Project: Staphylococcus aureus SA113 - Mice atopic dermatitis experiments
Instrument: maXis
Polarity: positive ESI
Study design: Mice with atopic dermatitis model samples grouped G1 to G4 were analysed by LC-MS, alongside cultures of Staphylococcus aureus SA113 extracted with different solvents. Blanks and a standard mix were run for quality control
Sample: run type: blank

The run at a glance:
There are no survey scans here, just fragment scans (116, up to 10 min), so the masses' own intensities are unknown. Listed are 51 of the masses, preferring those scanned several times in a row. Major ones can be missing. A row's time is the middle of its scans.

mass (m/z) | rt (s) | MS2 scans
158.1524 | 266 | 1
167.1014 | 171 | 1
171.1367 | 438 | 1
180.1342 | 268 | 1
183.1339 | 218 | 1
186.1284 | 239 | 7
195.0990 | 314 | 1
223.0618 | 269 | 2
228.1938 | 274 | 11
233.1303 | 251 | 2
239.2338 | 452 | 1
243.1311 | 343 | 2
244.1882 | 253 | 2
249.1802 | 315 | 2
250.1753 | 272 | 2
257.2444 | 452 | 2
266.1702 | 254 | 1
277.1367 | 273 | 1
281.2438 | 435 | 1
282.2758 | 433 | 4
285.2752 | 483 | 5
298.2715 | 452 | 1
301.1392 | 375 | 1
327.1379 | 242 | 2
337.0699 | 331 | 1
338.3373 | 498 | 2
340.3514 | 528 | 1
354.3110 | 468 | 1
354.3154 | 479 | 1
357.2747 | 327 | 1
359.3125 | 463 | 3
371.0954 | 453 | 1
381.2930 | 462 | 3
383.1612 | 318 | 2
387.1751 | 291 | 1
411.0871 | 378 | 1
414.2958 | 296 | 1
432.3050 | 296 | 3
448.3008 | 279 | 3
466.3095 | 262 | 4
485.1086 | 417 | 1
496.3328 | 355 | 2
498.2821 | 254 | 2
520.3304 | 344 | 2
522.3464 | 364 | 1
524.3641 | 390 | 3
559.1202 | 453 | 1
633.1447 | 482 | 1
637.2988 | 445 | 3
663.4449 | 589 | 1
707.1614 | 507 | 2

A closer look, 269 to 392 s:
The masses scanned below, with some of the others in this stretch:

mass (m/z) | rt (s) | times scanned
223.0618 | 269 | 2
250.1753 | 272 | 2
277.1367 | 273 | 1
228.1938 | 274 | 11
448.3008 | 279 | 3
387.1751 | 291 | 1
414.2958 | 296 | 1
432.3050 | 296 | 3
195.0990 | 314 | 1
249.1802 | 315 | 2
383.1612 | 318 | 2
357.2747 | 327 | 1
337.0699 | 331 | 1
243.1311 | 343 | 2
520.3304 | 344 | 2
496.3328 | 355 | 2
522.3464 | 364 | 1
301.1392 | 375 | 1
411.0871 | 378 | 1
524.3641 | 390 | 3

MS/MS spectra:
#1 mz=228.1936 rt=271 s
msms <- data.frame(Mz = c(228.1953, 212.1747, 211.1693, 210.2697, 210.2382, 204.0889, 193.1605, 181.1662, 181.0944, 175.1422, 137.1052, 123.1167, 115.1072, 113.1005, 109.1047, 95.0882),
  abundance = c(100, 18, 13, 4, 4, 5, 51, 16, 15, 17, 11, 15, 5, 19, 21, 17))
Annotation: Tentative composition C13H26NO2+.

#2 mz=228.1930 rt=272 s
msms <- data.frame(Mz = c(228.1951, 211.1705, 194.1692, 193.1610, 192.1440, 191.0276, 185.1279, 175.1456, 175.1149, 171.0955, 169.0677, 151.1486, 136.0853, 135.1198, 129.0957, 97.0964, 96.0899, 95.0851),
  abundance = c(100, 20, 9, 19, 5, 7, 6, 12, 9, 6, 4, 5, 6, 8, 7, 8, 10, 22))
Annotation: Tentative composition C13H26NO2+.

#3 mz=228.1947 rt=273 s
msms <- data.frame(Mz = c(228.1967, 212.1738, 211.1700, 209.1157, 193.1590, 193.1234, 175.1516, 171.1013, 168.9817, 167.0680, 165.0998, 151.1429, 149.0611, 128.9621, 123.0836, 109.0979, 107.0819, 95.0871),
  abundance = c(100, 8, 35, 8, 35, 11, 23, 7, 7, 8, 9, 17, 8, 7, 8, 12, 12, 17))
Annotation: Ion formula C13H26NO2+; adduct and structure open.

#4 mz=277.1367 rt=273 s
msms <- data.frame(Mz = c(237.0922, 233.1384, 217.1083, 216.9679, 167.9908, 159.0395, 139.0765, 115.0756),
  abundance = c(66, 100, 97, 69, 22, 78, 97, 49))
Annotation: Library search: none. Candidate ion formulas, none certain: C11H21N2O6+, score 0.42.

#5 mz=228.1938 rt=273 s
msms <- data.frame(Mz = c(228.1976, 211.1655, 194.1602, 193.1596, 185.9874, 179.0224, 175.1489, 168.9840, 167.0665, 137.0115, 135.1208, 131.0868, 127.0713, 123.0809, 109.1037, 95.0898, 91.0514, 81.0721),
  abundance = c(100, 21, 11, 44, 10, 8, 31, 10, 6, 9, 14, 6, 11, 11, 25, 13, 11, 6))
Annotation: Ion formula C13H26NO2+; adduct and structure open.

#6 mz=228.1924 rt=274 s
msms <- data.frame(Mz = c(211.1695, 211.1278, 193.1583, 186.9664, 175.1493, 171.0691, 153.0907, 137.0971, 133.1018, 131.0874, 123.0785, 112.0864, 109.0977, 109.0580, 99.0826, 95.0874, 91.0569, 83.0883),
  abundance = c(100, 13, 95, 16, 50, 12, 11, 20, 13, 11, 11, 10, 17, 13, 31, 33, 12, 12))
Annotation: Likely formula C13H25NO2 ([M+H]+, ion C13H26NO2+). (p = 0.79).
Fragment ions:
  133.1018 C10H13+
  175.1493 C13H19+
  193.1583 C13H21O+
  211.1695 C13H23O2+
Ranked candidates for C13H25NO2 [M+H]+:
  1-(heptan-2-ylamino)cyclopentane-1-carboxylic acid, CCCCCC(C)NC1(C(=O)O)CCCC1, p=0.15
  other, p=0.85

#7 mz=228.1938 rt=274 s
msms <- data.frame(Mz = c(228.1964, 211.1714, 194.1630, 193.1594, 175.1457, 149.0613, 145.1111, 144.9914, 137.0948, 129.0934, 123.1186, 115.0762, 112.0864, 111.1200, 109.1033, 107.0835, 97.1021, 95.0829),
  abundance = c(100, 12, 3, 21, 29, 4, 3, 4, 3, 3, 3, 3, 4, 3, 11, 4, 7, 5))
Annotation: Ion formula C13H26NO2+; adduct and structure open.

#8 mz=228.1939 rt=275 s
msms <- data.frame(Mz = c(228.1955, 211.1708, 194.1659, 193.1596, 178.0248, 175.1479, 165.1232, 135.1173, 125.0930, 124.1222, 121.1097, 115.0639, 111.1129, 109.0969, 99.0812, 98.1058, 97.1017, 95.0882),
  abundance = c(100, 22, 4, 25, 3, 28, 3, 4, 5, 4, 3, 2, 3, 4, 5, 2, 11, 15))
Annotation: Ion formula C13H26NO2+; adduct and structure open. (p = 1.00).
Fragment ions:
  97.1017 C7H13+
  99.0812 C6H11O+
  135.1173 C10H15+
  175.1479 C13H19+
  193.1596 C13H21O+
  211.1708 C13H23O2+
  228.1955 C13H26NO2+ (precursor)

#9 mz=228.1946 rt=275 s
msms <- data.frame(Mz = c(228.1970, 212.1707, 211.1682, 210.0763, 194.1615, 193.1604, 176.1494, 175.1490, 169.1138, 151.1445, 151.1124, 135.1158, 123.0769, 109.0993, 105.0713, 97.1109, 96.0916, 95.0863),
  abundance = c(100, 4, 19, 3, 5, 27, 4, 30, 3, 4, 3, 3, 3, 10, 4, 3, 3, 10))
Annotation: Ion formula C13H26NO2+; adduct and structure open. (p = 0.99).
Fragment ions:
  95.0863 C7H11+
  105.0713 C8H9+
  135.1158 C10H15+
  151.1124 C10H15O+
  175.1490 C13H19+
  193.1604 C13H21O+
  211.1682 C13H23O2+
  228.1970 C13H26NO2+ (precursor)

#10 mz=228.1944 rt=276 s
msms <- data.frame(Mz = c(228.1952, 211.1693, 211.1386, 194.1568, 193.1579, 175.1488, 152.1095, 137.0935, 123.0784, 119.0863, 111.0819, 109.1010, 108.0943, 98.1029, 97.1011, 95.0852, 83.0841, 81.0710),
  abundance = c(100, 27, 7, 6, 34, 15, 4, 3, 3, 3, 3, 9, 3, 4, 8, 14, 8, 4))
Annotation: Ion formula C13H26NO2+; adduct and structure open. (p = 0.99).
Fragment ions:
  81.0710 C6H9+
  83.0841 C6H11+
  95.0852 C7H11+
  97.1011 C7H13+
  109.1010 C8H13+
  111.0819 C7H11O+
  119.0863 C9H11+
  175.1488 C13H19+
  193.1579 C13H21O+
  211.1693 C13H23O2+
  228.1952 C13H26NO2+ (precursor)

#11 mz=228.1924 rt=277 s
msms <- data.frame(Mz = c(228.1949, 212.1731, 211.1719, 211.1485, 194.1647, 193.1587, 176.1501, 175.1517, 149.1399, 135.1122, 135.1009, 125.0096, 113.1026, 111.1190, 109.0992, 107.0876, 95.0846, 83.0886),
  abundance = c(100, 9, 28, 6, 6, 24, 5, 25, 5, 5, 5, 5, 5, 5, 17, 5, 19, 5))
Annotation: Tentative composition C13H26NO2+.

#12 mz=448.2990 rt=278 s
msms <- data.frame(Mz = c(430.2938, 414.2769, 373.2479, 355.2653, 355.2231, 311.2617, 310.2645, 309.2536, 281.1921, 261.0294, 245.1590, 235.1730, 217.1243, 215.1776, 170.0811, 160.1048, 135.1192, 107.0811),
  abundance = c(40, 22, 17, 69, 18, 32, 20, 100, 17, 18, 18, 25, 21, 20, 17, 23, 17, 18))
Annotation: Tentative composition C26H42NO5+.

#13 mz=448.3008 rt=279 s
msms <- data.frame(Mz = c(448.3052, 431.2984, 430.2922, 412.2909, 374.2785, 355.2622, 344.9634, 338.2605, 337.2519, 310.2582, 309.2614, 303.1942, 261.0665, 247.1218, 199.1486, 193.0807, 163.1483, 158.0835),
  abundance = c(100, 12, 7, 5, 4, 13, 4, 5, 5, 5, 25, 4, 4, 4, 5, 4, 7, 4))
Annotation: Ion formula C26H42NO5+; adduct and structure open. (p = 0.90). Likely class: Steroids and steroid derivatives.
Fragment ions:
  163.1483 C12H19+
  199.1486 C15H19+
  303.1942 C19H27O3+
  309.2614 C23H33+
  337.2519 C24H33O+
  355.2622 C24H35O2+
  430.2922 C26H40NO4+
  448.3052 C26H42NO5+ (precursor)

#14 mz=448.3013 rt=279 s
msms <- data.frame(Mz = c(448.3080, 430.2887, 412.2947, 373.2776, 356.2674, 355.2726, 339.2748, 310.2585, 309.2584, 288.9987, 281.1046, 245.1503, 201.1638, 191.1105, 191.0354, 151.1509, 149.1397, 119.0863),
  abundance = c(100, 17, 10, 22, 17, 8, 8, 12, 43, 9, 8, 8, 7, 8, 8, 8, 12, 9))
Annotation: Tentative composition C26H42NO5+.

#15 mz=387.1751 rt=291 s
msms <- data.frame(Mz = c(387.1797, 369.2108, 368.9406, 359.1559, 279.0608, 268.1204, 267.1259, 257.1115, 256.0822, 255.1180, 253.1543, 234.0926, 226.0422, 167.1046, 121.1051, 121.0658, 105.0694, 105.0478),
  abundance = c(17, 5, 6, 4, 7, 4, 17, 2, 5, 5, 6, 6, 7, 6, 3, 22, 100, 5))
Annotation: Likely formula C22H26O6 ([M+H]+, ion C22H27O6+). This scan alone may not settle the call. (p = 0.85).
Fragment ions:
  105.0694 C8H9+
  121.0658 C8H9O+
  255.1180 C20H15+
  267.1259 C14H19O5+
  387.1797 C22H27O6+ (precursor)
Ranked candidates for C22H26O6 [M+H]+:
  Cc1ccc(C2OC3COC(c4ccc(C)cc4)OC3C(C(O)CO)O2)cc1, p=0.46
  Cc1ccc(C2OCC(C3OC(c4ccc(C)cc4)OC3C(O)CO)O2)cc1, p=0.05
  Cc1ccc(C2OCC(C(O)C(O)C3COC(c4ccc(C)cc4)O3)O2)cc1, p=0.03
  other, p=0.46

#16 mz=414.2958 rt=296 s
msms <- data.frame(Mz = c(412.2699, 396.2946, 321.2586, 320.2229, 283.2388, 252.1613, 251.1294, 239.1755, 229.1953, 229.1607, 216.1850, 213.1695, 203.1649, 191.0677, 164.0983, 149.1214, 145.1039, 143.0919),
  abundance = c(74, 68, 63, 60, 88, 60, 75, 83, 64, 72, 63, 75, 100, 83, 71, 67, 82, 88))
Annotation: Tentative composition C26H40NO3+. May be an in-source fragment.

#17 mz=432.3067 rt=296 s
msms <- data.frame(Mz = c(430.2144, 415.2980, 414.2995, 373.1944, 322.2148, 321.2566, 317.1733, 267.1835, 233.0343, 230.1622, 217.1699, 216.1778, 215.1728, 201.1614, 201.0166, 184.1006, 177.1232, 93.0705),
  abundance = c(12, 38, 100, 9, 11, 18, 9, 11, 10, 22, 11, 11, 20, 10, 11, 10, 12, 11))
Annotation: Ion formula C26H42NO4+; adduct and structure open. (p = 0.96).
Fragment ions:
  93.0705 C7H9+
  317.1733 C19H25O4+
  321.2566 C24H33+
  414.2995 C26H40NO3+

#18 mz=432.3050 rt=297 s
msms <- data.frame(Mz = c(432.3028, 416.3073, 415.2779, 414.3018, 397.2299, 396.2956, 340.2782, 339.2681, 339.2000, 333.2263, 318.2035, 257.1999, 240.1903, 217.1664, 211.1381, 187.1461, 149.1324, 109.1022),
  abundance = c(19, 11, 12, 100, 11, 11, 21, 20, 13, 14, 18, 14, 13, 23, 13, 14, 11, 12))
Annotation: Ion formula C26H42NO4+; adduct and structure open. This scan alone may not settle the call. (p = 0.94).
Fragment ions:
  109.1022 C8H13+
  149.1324 C11H17+
  339.2681 C24H35O+
  414.3018 C26H40NO3+

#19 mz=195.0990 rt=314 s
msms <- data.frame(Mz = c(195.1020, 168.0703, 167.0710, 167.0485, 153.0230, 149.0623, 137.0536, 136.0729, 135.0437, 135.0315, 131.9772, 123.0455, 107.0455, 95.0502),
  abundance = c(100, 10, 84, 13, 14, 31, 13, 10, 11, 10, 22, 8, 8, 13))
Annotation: Tentative composition C11H15O3+.

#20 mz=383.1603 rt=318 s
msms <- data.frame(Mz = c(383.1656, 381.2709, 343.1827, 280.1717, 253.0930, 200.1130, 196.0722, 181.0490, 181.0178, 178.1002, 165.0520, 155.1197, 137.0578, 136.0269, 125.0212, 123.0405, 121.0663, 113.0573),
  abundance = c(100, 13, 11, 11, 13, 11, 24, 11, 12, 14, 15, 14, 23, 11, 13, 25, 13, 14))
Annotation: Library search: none. No confident formula. Low-mass fragments fit 155.1197 C8H15N2O+.

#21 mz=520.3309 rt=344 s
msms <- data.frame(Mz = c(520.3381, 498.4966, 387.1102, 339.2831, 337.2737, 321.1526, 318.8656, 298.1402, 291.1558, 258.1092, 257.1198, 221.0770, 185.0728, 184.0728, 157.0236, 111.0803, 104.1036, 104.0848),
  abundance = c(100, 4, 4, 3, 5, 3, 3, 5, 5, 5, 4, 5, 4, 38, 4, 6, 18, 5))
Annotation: Likely formula C26H50NO7P ([M+H]+, ion C26H51NO7P+). (p = 0.84). Likely class: Glycerophospholipids. This scan alone may not settle the call.
Fragment ions:
  111.0803 C7H11O+
  184.0728 C5H15NO4P+
  257.1198 C16H17O3+
  258.1092 C8H21NO6P+
  298.1402 C11H25NO6P+
  337.2737 C21H37O3+
  520.3381 C26H51NO7P+ (precursor)

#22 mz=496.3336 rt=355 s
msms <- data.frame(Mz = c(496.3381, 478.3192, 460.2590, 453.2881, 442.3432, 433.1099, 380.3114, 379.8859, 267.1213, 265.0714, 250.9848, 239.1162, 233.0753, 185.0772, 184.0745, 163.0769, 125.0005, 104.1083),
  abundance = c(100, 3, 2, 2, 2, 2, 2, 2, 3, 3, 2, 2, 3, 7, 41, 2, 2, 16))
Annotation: lysophosphatidylcholine; LPC 16:0; C24H50NO7P; [M+H]+.
Fragment ions:
  104.1083 C5H14NO+
  125.0005 C2H6O4P+
  163.0769 C10H11O2+
  496.3381 C24H51NO7P+ (precursor)

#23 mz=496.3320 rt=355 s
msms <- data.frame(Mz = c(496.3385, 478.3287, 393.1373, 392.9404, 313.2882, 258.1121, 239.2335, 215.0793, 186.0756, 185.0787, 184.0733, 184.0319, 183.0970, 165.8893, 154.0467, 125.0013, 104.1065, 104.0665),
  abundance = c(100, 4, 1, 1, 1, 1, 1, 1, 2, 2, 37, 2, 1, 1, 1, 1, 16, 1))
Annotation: Ion formula C24H51NO7P+; adduct and structure open. (p = 0.99). Likely class: Glycerophospholipids.
Fragment ions:
  104.1065 C5H14NO+
  184.0733 C5H15NO4P+
  478.3287 C24H49NO6P+
  496.3385 C24H51NO7P+ (precursor)

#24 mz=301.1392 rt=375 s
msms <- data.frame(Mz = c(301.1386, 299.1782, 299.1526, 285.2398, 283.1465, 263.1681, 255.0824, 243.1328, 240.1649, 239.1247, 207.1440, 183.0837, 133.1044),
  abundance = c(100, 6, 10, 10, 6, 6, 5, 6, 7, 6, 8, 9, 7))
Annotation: Ion formula C16H22NaO4+; adduct and structure open. This ion alone may not settle the call.

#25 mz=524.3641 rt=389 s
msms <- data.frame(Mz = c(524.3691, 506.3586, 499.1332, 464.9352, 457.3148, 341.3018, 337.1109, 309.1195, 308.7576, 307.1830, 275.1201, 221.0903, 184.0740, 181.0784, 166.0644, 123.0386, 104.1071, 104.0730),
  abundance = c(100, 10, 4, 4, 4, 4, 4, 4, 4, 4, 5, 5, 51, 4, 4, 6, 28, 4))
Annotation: Ion formula C26H55NO7P+; adduct and structure open. (p = 0.95). Likely class: Glycerophospholipids.
Fragment ions:
  104.1071 C5H14NO+
  184.0740 C5H15NO4P+
  506.3586 C26H53NO6P+
  524.3691 C26H55NO7P+ (precursor)

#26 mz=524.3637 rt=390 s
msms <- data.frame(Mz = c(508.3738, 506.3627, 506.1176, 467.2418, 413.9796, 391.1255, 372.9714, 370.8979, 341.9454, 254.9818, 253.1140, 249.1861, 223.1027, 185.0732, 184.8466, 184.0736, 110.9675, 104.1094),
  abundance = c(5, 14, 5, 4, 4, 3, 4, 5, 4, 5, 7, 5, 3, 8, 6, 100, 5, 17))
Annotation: Ion formula C26H55NO7P+; adduct and structure open. (p = 0.98). Likely class: Glycerophospholipids. This scan alone may not settle the call.
Fragment ions:
  184.0736 C5H15NO4P+
  249.1861 C16H25O2+
  506.3627 C26H53NO6P+

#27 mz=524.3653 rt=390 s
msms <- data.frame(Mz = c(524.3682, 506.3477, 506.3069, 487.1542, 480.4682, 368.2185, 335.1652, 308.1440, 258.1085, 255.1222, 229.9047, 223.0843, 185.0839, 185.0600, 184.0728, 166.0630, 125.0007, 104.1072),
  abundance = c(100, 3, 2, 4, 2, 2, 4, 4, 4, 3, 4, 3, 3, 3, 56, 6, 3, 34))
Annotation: LPC 18:0, C26H54NO7P, [M+H]+; lysophosphatidylcholine by its class-specific fragments.
Fragment ions:
  104.1072 C5H14NO+
  125.0007 C2H6O4P+
  166.0630 C5H13NO3P+
  184.0728 C5H15NO4P+
  185.0600 C12H9O2+
  258.1085 C8H21NO6P+
  524.3682 C26H55NO7P+ (precursor)

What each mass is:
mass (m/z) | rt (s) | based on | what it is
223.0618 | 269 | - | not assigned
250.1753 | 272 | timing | probably [M+Na]+ of the molecule that gives 228.1938 (C13H25NO2)
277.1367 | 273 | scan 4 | not assigned
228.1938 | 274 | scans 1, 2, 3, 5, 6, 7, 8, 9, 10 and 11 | probably C13H25NO2 [M+H]+
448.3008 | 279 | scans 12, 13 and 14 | tentatively C26H42NO5+
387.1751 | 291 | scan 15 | probably C22H26O6 [M+H]+
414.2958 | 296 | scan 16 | tentatively C26H40NO3+
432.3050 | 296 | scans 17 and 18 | C26H42NO4+
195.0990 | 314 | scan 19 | tentatively C11H15O3+
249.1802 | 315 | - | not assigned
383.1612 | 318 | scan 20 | not assigned
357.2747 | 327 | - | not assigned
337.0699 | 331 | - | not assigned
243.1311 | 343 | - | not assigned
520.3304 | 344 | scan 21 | probably C26H50NO7P [M+H]+
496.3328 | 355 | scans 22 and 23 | LPC 16:0, C24H50NO7P [M+H]+
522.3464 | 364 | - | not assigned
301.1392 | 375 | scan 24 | probably C16H22NaO4+
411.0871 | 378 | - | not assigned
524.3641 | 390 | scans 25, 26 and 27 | LPC 18:0, C26H54NO7P [M+H]+

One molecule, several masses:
- At 274 s, 2 masses probably come from one molecule, C13H25NO2: 228.1938 [M+H]+ and 250.1753 [M+Na]+.